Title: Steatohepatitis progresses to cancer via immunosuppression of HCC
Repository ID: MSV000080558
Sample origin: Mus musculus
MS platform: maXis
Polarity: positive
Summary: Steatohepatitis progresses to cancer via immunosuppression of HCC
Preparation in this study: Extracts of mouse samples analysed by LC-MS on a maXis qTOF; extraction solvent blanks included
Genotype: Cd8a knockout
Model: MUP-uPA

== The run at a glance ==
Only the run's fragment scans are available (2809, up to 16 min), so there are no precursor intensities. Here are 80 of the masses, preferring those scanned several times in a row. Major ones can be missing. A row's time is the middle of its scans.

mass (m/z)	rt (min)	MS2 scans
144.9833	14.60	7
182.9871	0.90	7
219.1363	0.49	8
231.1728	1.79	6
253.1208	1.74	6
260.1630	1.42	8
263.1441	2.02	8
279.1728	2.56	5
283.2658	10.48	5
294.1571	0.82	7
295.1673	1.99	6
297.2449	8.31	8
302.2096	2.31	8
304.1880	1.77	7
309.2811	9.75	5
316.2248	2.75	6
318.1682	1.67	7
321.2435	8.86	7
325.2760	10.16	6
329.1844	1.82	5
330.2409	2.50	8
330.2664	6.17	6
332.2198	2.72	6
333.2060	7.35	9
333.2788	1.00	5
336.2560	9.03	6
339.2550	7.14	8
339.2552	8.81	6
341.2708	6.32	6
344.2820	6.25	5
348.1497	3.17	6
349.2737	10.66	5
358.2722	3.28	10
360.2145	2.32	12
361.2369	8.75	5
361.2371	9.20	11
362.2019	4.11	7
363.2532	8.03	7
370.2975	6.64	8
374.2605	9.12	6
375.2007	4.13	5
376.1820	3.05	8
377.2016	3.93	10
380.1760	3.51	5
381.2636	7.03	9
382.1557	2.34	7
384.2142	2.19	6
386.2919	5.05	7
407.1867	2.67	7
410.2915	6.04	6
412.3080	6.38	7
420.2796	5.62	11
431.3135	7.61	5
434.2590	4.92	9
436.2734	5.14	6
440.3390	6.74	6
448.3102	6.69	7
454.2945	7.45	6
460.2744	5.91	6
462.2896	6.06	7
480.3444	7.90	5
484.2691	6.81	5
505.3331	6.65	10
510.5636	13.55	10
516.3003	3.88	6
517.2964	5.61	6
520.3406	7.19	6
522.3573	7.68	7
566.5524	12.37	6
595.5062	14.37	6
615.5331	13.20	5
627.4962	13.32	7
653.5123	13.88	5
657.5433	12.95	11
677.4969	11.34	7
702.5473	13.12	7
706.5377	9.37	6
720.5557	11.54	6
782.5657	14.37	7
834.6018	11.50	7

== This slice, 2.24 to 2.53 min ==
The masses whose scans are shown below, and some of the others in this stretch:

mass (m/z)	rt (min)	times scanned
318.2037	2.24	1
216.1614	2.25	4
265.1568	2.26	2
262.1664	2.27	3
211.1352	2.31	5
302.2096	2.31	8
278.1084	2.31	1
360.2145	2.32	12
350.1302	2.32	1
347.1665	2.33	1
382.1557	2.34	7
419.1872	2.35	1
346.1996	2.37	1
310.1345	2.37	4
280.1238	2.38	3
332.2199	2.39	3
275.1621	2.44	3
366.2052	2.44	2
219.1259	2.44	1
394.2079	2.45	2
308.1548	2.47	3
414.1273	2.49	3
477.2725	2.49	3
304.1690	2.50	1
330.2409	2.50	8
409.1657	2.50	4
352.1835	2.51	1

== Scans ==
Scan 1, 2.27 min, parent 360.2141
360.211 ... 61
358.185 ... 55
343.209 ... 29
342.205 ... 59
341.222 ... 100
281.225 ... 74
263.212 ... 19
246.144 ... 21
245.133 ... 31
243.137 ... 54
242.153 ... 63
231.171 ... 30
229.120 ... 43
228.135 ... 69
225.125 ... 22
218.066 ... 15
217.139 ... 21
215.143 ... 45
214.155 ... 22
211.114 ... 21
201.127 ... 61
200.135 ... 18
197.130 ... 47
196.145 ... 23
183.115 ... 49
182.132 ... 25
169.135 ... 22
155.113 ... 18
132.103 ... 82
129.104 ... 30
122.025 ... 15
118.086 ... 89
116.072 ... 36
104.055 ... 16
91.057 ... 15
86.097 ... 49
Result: C16H30N3O6+; most likely C16H29N3O6 as [M+H]+. No structure assigned. A better scan would help confirm this.
Fragment ions:
  m/z 86.097 C5H12N+
  m/z 116.072 C5H10NO2+
  m/z 118.086 C5H12NO2+
  m/z 122.025 C6H4NO2+
  m/z 129.104 C6H13N2O+
  m/z 132.103 C6H14NO2+
  m/z 169.135 C9H17N2O+
  m/z 183.115 C9H15N2O2+
  m/z 196.145 C10H18N3O+
  m/z 197.130 C10H17N2O2+
  m/z 211.114 C15H15O+
  m/z 214.155 C10H20N3O2+
  m/z 218.066 C8H12NO6+
  m/z 225.125 C11H17N2O3+
  m/z 228.135 C10H18N3O3+
  m/z 229.120 C10H17N2O4+
  m/z 231.171 C11H23N2O3+
  m/z 242.153 C11H20N3O3+
  m/z 243.137 C11H19N2O4+
  m/z 246.144 C10H20N3O4+
  m/z 342.205 C16H28N3O5+ (loss of H2O)
  m/z 360.211 C16H30N3O6+ (precursor)

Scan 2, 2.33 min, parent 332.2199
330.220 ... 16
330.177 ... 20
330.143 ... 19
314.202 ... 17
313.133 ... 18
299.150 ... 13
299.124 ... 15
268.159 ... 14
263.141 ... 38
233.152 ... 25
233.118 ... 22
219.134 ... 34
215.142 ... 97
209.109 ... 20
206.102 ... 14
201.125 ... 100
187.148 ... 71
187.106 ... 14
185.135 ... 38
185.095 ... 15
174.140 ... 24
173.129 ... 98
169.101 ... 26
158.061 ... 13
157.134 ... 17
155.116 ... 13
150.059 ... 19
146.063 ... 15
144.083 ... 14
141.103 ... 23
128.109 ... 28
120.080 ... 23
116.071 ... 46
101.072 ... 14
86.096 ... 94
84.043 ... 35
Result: Tentative composition C15H30N3O5+. A better scan would help confirm this.
Fragment ions:
  m/z 84.043 C4H6NO+
  m/z 86.096 C5H12N+
  m/z 101.072 C4H9N2O+
  m/z 116.071 C5H10NO2+
  m/z 120.080 C8H10N+
  m/z 128.109 C7H14NO+
  m/z 141.103 C7H13N2O+
  m/z 144.083 C10H10N+
  m/z 157.134 C8H17N2O+
  m/z 158.061 C10H8NO+
  m/z 169.101 C13H13+
  m/z 173.129 C8H17N2O2+
  m/z 185.095 C8H13N2O3+
  m/z 185.135 C14H17+
  m/z 187.148 C14H19+
  m/z 201.125 C9H17N2O3+
  m/z 206.102 C8H16NO5+
  m/z 215.142 C10H19N2O3+
  m/z 219.134 C9H19N2O4+
  m/z 233.152 C10H21N2O4+ (loss of C5H9NO)
  m/z 268.159 C14H22NO4+
Chance of each structure for C15H29N3O5 [M+H]+:
  Ser-Leu-Leu, CC(C)CC(NC(=O)C(CC(C)C)NC(=O)C(N)CO)C(=O)O (0.09)
  Ser-Ile-Leu, CCC(C)C(NC(=O)C(N)CO)C(=O)NC(CC(C)C)C(=O)O (0.04)
  Ser-Leu-Ile, CCC(C)C(NC(=O)C(CC(C)C)NC(=O)C(N)CO)C(=O)O (0.03)
  Ser-Ile-Ile, CCC(C)C(NC(=O)C(NC(=O)C(N)CO)C(C)CC)C(=O)O (0.03)
  not listed (0.81)

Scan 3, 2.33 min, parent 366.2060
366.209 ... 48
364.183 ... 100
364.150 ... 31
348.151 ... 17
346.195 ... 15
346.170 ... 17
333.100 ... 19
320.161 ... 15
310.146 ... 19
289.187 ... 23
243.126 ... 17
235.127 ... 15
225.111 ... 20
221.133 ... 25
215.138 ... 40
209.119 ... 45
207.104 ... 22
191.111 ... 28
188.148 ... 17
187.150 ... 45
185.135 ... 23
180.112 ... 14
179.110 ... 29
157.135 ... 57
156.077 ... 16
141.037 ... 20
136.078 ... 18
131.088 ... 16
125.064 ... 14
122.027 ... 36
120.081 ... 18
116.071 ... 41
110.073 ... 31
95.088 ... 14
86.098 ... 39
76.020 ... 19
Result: Tentative composition C18H28N3O5+. A better scan would help confirm this.
Fragment ions:
  m/z 86.098 C5H12N+
  m/z 95.088 C7H11+
  m/z 110.073 C5H8N3+
  m/z 116.071 C5H10NO2+
  m/z 120.081 C8H10N+
  m/z 131.088 C10H11+
  m/z 136.078 C8H10NO+
  m/z 156.077 C6H10N3O2+
  m/z 157.135 C8H17N2O+
  m/z 185.135 C14H17+
  m/z 187.150 C14H19+
  m/z 207.104 C12H15O3+
  m/z 209.119 C12H17O3+
  m/z 215.138 C10H19N2O3+
  m/z 221.133 C17H17+
  m/z 225.111 C12H17O4+
  m/z 243.126 C12H19O5+
  m/z 320.161 C16H22N3O4+ (loss of C2H6O)
Chance of each structure for C18H27N3O5 [M+H]+:
  Leu-Ala-Tyr, CC(C)CC(N)C(=O)NC(C)C(=O)NC(Cc1ccc(O)cc1)C(=O)O (0.06)
  Leu-Ser-Phe, CC(C)CC(N)C(=O)NC(CO)C(=O)NC(Cc1ccccc1)C(=O)O (0.04)
  Leu-Phe-Ser, CC(C)CC(N)C(=O)NC(Cc1ccccc1)C(=O)NC(CO)C(=O)O (0.04)
  Ile-Ala-Tyr, CCC(C)C(N)C(=O)NC(C)C(=O)NC(Cc1ccc(O)cc1)C(=O)O (0.03)
  Phe-Leu-Ser, CC(C)CC(NC(=O)C(N)Cc1ccccc1)C(=O)NC(CO)C(=O)O (0.03)
  not listed (0.80)

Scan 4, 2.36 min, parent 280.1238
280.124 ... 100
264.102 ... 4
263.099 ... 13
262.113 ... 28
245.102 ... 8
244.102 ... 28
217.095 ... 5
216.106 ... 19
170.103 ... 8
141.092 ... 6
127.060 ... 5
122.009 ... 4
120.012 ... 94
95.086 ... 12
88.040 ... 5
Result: C11H22NO5S+; most likely C11H21NO5S as [M+H]+. No structure assigned.
Fragment ions:
  m/z 88.040 C3H6NO2+
  m/z 95.086 C7H11+
  m/z 120.012 C3H6NO2S+
  m/z 122.009 C2H4NO5+
  m/z 127.060 C7H11S+
  m/z 141.092 C8H13O2+
  m/z 216.106 C10H18NO2S+ (loss of CH2O2 + H2O)
  m/z 244.102 C11H18NO3S+ (loss of 2 H2O)
  m/z 262.113 C11H20NO4S+ (loss of H2O)
  m/z 263.099 C11H19O5S+ (loss of NH3)
  m/z 280.124 C11H22NO5S+ (precursor)
Chance of each structure for C11H21NO5S [M+H]+:
  CCCCCC(O)C(SCC(N)C(=O)O)C(=O)O (in silico) (0.15)
  not listed (0.85)

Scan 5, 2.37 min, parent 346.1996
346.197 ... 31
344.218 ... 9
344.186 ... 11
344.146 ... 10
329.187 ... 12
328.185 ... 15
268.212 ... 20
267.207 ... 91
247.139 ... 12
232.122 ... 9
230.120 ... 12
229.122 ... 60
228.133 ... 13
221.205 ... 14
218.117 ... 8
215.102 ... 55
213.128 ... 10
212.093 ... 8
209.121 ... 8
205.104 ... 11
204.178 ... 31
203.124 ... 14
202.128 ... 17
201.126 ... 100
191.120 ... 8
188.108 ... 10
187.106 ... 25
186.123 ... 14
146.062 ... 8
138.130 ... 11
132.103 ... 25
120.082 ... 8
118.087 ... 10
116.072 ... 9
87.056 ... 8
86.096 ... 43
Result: Tentative composition C15H28N3O6+. A better scan would help confirm this.
Fragment ions:
  m/z 86.096 C5H12N+
  m/z 87.056 C3H7N2O+
  m/z 116.072 C5H10NO2+
  m/z 118.087 C5H12NO2+
  m/z 120.082 C8H10N+
  m/z 132.103 C6H14NO2+
  m/z 138.130 C9H16N+
  m/z 146.062 C9H8NO+
  m/z 186.123 C8H16N3O2+
  m/z 201.126 C9H17N2O3+
  m/z 204.178 C14H22N+
  m/z 209.121 C12H17O3+
  m/z 212.093 C10H14NO4+
  m/z 215.102 C9H15N2O4+
  m/z 229.122 C10H17N2O4+
  m/z 230.120 C14H16NO2+
  m/z 328.185 C15H26N3O5+ (loss of H2O)
  m/z 346.197 C15H28N3O6+ (precursor)
Chance of each structure for C15H27N3O6 [M+H]+:
  Leu-Asp-Val, CC(C)CC(N)C(=O)NC(CC(=O)O)C(=O)NC(C(=O)O)C(C)C (0.09)
  Ile-Asp-Val, CCC(C)C(N)C(=O)NC(CC(=O)O)C(=O)NC(C(=O)O)C(C)C (0.05)
  Asp-Ile-Val, CCC(C)C(NC(=O)C(N)CC(=O)O)C(=O)NC(C(=O)O)C(C)C (0.04)
  Val-Asp-Ile, CCC(C)C(NC(=O)C(CC(=O)O)NC(=O)C(N)C(C)C)C(=O)O (0.04)
  Asp-Leu-Val, CC(C)CC(NC(=O)C(N)CC(=O)O)C(=O)NC(C(=O)O)C(C)C (0.03)
  not listed (0.75)

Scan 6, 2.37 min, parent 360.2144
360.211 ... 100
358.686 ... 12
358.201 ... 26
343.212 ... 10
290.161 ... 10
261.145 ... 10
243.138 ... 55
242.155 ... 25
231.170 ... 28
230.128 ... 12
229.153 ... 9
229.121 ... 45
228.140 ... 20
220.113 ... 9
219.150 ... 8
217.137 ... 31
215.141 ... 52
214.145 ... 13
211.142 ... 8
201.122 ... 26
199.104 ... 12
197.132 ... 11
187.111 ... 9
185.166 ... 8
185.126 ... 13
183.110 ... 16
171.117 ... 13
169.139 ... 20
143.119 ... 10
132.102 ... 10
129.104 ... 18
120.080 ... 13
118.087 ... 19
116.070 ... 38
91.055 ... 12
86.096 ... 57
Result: C16H30N3O6+; most likely C16H29N3O6 as [M+H]+. No structure assigned.
Fragment ions:
  m/z 86.096 C5H12N+
  m/z 91.055 C7H7+
  m/z 116.070 C5H10NO2+
  m/z 118.087 C5H12NO2+
  m/z 129.104 C6H13N2O+
  m/z 132.102 C6H14NO2+
  m/z 143.119 C7H15N2O+
  m/z 171.117 C13H15+
  m/z 185.166 C10H21N2O+
  m/z 214.145 C11H20NO3+
  m/z 215.141 C10H19N2O3+
  m/z 217.137 C13H17N2O+
  m/z 219.150 C13H19N2O+
  m/z 228.140 C15H18NO+
  m/z 229.121 C10H17N2O4+
  m/z 231.170 C11H23N2O3+
  m/z 261.145 C11H21N2O5+ (loss of C5H9NO)
  m/z 290.161 C13H24NO6+ (loss of C3H6N2)
  m/z 360.211 C16H30N3O6+ (precursor)

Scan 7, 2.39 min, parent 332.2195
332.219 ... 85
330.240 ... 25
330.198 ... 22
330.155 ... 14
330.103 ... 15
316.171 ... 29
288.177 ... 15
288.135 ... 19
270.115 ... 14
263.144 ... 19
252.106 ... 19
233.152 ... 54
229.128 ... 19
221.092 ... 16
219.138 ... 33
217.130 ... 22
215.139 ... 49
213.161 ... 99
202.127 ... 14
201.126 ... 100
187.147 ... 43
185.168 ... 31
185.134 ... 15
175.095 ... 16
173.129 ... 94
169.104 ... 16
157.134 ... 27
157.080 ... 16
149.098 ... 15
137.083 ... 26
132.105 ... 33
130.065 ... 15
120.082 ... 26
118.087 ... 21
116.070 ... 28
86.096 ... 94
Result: C15H30N3O5+; most likely C15H29N3O5 as [M+H]+. No structure assigned. A better scan would help confirm this.
Fragment ions:
  m/z 86.096 C5H12N+
  m/z 116.070 C5H10NO2+
  m/z 118.087 C5H12NO2+
  m/z 120.082 C8H10N+
  m/z 130.065 C9H8N+
  m/z 137.083 C5H13O4+
  m/z 149.098 C10H13O+
  m/z 157.134 C8H17N2O+
  m/z 169.104 C13H13+
  m/z 173.129 C8H17N2O2+
  m/z 185.134 C14H17+
  m/z 185.168 C10H21N2O+
  m/z 213.161 C11H21N2O2+
  m/z 215.139 C10H19N2O3+
  m/z 219.138 C14H19O2+
  m/z 233.152 C10H21N2O4+ (loss of C5H9NO)
  m/z 332.219 C15H30N3O5+ (precursor)

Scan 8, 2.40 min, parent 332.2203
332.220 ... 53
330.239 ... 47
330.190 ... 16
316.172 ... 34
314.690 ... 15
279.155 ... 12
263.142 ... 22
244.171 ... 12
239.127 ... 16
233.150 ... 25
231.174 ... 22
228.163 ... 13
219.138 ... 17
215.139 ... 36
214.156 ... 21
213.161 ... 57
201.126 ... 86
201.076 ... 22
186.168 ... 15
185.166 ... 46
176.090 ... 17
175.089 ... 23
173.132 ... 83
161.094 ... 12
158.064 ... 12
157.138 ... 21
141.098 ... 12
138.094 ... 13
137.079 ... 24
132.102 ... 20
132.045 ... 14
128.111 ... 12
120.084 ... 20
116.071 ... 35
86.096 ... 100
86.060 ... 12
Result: Tentative composition C15H30N3O5+.
Fragment ions:
  m/z 86.060 C4H8NO+
  m/z 86.096 C5H12N+
  m/z 116.071 C5H10NO2+
  m/z 132.045 C8H6NO+
  m/z 132.102 C6H14NO2+
  m/z 138.094 C8H12NO+
  m/z 161.094 C6H13N2O3+
  m/z 173.132 C13H17+
  m/z 175.089 C10H11N2O+
  m/z 185.166 C10H21N2O+
  m/z 201.126 C9H17N2O3+
  m/z 213.161 C11H21N2O2+
  m/z 214.156 C10H20N3O2+
  m/z 215.139 C10H19N2O3+
  m/z 228.163 C12H22NO3+
  m/z 231.174 C11H23N2O3+
  m/z 233.150 C10H21N2O4+ (loss of C5H9NO)
  m/z 239.127 C13H19O4+
  m/z 332.220 C15H30N3O5+ (precursor)
Chance of each structure for C15H29N3O5 [M+H]+:
  Ser-Ile-Ile, CCC(C)C(NC(=O)C(NC(=O)C(N)CO)C(C)CC)C(=O)O (0.22)
  Ser-Ile-Leu, CCC(C)C(NC(=O)C(N)CO)C(=O)NC(CC(C)C)C(=O)O (0.07)
  Ser-Leu-Leu, CC(C)CC(NC(=O)C(CC(C)C)NC(=O)C(N)CO)C(=O)O (0.03)
  Ile-Ser-Ile, CCC(C)C(N)C(=O)NC(CO)C(=O)NC(C(=O)O)C(C)CC (0.03)
  Leu-Ser-Ile, CCC(C)C(NC(=O)C(CO)NC(=O)C(N)CC(C)C)C(=O)O (0.03)
  not listed (0.62)

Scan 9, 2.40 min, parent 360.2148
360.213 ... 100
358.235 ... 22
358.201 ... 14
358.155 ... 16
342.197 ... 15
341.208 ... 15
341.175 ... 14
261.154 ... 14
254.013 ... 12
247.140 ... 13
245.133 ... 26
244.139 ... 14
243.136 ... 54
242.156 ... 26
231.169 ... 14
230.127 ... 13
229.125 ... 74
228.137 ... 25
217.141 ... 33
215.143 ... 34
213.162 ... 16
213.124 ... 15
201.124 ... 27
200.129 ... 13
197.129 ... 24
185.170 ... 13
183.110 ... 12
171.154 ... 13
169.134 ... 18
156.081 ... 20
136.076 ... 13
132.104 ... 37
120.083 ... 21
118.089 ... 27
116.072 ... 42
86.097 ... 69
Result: C16H30N3O6+; most likely C16H29N3O6 as [M+H]+. No structure assigned.
Fragment ions:
  m/z 86.097 C5H12N+
  m/z 116.072 C5H10NO2+
  m/z 118.089 C5H12NO2+
  m/z 120.083 C8H10N+
  m/z 132.104 C6H14NO2+
  m/z 136.076 C8H10NO+
  m/z 156.081 C11H10N+
  m/z 169.134 C9H17N2O+
  m/z 197.129 C10H17N2O2+
  m/z 200.129 C10H18NO3+
  m/z 201.124 C9H17N2O3+
  m/z 213.124 C10H17N2O3+
  m/z 213.162 C11H21N2O2+
  m/z 215.143 C15H19O+
  m/z 229.125 C15H17O2+
  m/z 231.169 C11H23N2O3+
  m/z 243.136 C11H19N2O4+
  m/z 245.133 C14H17N2O2+
  m/z 360.213 C16H30N3O6+ (precursor)

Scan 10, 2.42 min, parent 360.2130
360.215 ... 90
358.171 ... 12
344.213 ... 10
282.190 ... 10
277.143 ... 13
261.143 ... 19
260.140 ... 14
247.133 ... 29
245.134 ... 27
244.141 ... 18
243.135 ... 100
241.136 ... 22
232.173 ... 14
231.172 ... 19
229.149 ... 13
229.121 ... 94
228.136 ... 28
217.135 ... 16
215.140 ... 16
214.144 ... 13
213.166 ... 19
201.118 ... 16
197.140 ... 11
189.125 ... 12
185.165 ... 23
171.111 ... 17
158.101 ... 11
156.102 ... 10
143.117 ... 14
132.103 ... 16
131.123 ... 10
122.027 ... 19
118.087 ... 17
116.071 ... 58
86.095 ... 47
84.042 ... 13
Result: C16H30N3O6+; most likely C16H29N3O6 as [M+H]+. No structure assigned.
Fragment ions:
  m/z 116.071 C5H10NO2+
  m/z 118.087 C5H12NO2+
  m/z 132.103 C6H14NO2+
  m/z 143.117 C7H15N2O+
  m/z 156.102 C8H14NO2+
  m/z 185.165 C10H21N2O+
  m/z 189.125 C8H17N2O3+
  m/z 214.144 C11H20NO3+
  m/z 215.140 C10H19N2O3+
  m/z 217.135 C13H17N2O+
  m/z 228.136 C10H18N3O3+
  m/z 229.121 C10H17N2O4+
  m/z 231.172 C11H23N2O3+
  m/z 232.173 C15H22NO+
  m/z 241.136 C15H17N2O+
  m/z 243.135 C11H19N2O4+
  m/z 260.140 C14H18N3O2+
  m/z 360.215 C16H30N3O6+ (precursor)

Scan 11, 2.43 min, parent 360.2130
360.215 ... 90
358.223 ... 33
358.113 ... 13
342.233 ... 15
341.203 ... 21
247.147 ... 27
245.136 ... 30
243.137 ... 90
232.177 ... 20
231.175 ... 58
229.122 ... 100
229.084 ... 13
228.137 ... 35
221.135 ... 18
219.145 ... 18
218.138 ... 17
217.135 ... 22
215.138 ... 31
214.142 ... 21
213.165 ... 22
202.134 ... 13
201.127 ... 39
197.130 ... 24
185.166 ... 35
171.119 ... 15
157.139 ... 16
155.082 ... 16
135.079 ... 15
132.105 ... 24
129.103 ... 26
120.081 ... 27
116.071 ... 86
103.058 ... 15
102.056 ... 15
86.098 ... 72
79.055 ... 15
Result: C16H30N3O6+; most likely C16H29N3O6 as [M+H]+. No structure assigned. A better scan would help confirm this.
Fragment ions:
  m/z 79.055 C6H7+
  m/z 86.098 C5H12N+
  m/z 102.056 C4H8NO2+
  m/z 116.071 C5H10NO2+
  m/z 120.081 C8H10N+
  m/z 129.103 C6H13N2O+
  m/z 132.105 C6H14NO2+
  m/z 135.079 C4H11N2O3+
  m/z 155.082 C7H11N2O2+
  m/z 171.119 C13H15+
  m/z 185.166 C10H21N2O+
  m/z 197.130 C10H17N2O2+
  m/z 217.135 C13H17N2O+
  m/z 218.138 C10H20NO4+
  m/z 229.084 C9H13N2O5+
  m/z 243.137 C11H19N2O4+
  m/z 247.147 C14H19N2O2+
  m/z 360.215 C16H30N3O6+ (precursor)

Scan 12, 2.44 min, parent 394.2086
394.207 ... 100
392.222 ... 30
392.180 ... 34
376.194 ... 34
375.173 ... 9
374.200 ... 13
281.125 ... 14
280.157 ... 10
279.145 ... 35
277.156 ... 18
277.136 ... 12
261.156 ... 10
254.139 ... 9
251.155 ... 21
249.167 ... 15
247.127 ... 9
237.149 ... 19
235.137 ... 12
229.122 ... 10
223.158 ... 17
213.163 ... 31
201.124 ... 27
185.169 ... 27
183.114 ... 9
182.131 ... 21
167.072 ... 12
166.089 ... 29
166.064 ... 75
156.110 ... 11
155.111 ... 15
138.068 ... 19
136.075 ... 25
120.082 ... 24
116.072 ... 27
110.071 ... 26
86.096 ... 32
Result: Tentative composition C18H28N5O5+. A better scan would help confirm this.
Fragment ions:
  m/z 86.096 C5H12N+
  m/z 110.071 C5H8N3+
  m/z 116.072 C5H10NO2+
  m/z 120.082 C8H10N+
  m/z 136.075 C8H10NO+
  m/z 138.068 C6H8N3O+
  m/z 166.064 C12H8N+
  m/z 166.089 C9H12NO2+
  m/z 167.072 C9H11O3+
  m/z 182.131 C9H16N3O+
  m/z 183.114 C9H15N2O2+
  m/z 201.124 C9H17N2O3+
  m/z 237.149 C14H21O3+
  m/z 247.127 C17H15N2+
  m/z 251.155 C17H19N2+
  m/z 254.139 C13H20NO4+
  m/z 261.156 C10H21N4O4+
  m/z 279.145 C13H19N4O3+
  m/z 281.125 C12H17N4O4+
  m/z 394.207 C18H28N5O5+ (precursor)

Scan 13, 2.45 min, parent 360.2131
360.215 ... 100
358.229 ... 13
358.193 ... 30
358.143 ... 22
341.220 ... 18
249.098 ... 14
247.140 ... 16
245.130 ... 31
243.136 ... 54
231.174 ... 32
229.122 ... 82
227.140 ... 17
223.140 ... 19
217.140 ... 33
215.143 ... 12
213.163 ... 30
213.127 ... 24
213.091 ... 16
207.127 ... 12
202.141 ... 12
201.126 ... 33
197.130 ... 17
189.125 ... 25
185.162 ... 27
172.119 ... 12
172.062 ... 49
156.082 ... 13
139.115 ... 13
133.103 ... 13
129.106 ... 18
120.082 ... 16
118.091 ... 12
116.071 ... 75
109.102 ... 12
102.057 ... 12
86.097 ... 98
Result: C16H30N3O6+; most likely C16H29N3O6 as [M+H]+. No structure assigned. A better scan would help confirm this.
Fragment ions:
  m/z 86.097 C5H12N+
  m/z 102.057 C4H8NO2+
  m/z 109.102 C8H13+
  m/z 116.071 C5H10NO2+
  m/z 120.082 C8H10N+
  m/z 133.103 C10H13+
  m/z 156.082 C11H10N+
  m/z 172.062 C7H10NO4+
  m/z 189.125 C8H17N2O3+
  m/z 197.130 C10H17N2O2+
  m/z 213.091 C14H13O2+
  m/z 213.163 C11H21N2O2+
  m/z 227.140 C11H19N2O3+
  m/z 231.174 C11H23N2O3+
  m/z 243.136 C11H19N2O4+
  m/z 245.130 C14H17N2O2+
  m/z 360.215 C16H30N3O6+ (precursor)

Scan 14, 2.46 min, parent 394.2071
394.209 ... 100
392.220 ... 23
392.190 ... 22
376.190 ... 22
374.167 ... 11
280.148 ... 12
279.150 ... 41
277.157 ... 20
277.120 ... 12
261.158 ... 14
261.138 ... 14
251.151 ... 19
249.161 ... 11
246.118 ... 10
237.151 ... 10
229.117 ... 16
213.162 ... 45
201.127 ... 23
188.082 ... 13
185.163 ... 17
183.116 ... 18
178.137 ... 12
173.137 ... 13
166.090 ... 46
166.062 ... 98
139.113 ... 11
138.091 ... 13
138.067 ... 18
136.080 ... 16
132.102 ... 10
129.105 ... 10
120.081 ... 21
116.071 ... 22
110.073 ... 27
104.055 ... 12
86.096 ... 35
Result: Tentative composition C18H28N5O5+. A better scan would help confirm this.
Fragment ions:
  m/z 86.096 C5H12N+
  m/z 110.073 C5H8N3+
  m/z 116.071 C5H10NO2+
  m/z 120.081 C8H10N+
  m/z 129.105 C6H13N2O+
  m/z 138.067 C6H8N3O+
  m/z 138.091 C8H12NO+
  m/z 139.113 C9H15O+
  m/z 166.062 C7H8N3O2+
  m/z 183.116 C14H15+
  m/z 188.082 C10H10N3O+
  m/z 213.162 C11H21N2O2+
  m/z 229.117 C10H17N2O4+
  m/z 237.151 C14H21O3+
  m/z 249.161 C14H21N2O2+
  m/z 251.151 C12H19N4O2+
  m/z 261.138 C13H17N4O2+
  m/z 277.120 C14H17N2O4+
  m/z 277.157 C15H21N2O3+
  m/z 280.148 C17H18N3O+
  m/z 394.209 C18H28N5O5+ (precursor)

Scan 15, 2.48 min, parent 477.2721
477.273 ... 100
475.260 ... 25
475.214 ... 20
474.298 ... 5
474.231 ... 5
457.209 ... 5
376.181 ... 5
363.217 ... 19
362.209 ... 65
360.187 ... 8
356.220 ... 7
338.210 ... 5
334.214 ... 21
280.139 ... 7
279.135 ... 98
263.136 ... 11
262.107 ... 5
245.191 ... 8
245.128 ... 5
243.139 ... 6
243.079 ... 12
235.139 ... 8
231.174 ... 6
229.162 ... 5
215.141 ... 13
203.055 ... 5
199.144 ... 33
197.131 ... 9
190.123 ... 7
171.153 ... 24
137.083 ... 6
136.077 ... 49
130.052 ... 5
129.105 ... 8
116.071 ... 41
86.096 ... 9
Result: C24H37N4O6+; most likely C24H36N4O6 as [M+H]+. No structure assigned.
Fragment ions:
  m/z 86.096 C5H12N+
  m/z 116.071 C5H10NO2+
  m/z 130.052 C5H8NO3+
  m/z 136.077 C8H10NO+
  m/z 190.123 C12H16NO+
  m/z 197.131 C10H17N2O2+
  m/z 199.144 C10H19N2O2+
  m/z 215.141 C10H19N2O3+
  m/z 229.162 C16H21O+
  m/z 235.139 C8H19N4O4+
  m/z 243.079 C13H11N2O3+
  m/z 243.139 C16H19O2+
  m/z 245.191 C17H25O+
  m/z 263.136 C9H19N4O5+
  m/z 279.135 C14H19N2O4+
  m/z 334.214 C18H28N3O3+
  m/z 362.209 C19H28N3O4+
  m/z 477.273 C24H37N4O6+ (precursor)

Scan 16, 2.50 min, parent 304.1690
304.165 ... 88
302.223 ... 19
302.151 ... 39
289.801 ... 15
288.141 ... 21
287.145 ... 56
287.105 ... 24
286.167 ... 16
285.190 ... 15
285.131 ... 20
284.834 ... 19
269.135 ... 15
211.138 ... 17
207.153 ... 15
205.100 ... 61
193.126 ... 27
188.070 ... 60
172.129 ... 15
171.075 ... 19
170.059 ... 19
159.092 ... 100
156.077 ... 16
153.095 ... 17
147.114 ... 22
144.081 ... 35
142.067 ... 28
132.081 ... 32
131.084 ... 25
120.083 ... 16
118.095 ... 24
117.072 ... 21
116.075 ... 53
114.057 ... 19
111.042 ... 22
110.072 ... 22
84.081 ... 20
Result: Tentative composition C16H22N3O3+.
Fragment ions:
  m/z 84.081 C5H10N+
  m/z 110.072 C5H8N3+
  m/z 114.057 C5H8NO2+
  m/z 117.072 C9H9+
  m/z 120.083 C8H10N+
  m/z 131.084 C5H11N2O2+
  m/z 132.081 C9H10N+
  m/z 142.067 C10H8N+
  m/z 144.081 C10H10N+
  m/z 147.114 C6H15N2O2+
  m/z 156.077 C6H10N3O2+
  m/z 159.092 C10H11N2+
  m/z 170.059 C11H8NO+
  m/z 188.070 C11H10NO2+
  m/z 205.100 C11H13N2O2+ (loss of C5H9NO)
  m/z 207.153 C12H19N2O+ (loss of C4H3NO2)
  m/z 304.165 C16H22N3O3+ (precursor)
Chance of each structure for C16H21N3O3 [M+H]+:
  2-(2-aminopentanoylamino)-3-(1H-indol-3-yl)propanoic acid, CCCC(N)C(=O)NC(Cc1c[nH]c2ccccc12)C(=O)O (0.21)
  Val-trp, CC(C)C(N)C(=O)NC(Cc1c[nH]c2ccccc12)C(=O)O (0.08)
  tryptophylvaline, CC(C)C(NC(=O)C(N)Cc1c[nH]c2ccccc12)C(=O)O (0.07)
  not listed (0.64)

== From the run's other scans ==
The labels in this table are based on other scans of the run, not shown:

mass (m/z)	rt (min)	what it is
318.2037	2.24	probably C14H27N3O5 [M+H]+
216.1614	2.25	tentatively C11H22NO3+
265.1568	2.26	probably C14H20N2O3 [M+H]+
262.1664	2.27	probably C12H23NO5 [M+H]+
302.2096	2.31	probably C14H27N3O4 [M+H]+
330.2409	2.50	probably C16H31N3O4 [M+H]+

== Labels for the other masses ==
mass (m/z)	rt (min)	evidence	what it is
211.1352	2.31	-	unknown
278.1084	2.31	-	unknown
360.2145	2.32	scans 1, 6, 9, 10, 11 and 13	probably C16H29N3O6 [M+H]+
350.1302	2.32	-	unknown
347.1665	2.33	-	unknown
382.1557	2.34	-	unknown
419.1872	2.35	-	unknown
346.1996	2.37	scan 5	tentatively C15H28N3O6+
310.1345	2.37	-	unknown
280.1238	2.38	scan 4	probably C11H21NO5S [M+H]+
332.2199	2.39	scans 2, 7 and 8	probably C15H29N3O5 [M+H]+
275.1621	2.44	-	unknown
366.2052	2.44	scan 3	tentatively C18H28N3O5+
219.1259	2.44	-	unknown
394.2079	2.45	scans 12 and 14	tentatively C18H28N5O5+
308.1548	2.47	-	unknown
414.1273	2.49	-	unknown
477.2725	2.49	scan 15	probably C24H36N4O6 [M+H]+
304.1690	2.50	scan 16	tentatively C16H22N3O3+
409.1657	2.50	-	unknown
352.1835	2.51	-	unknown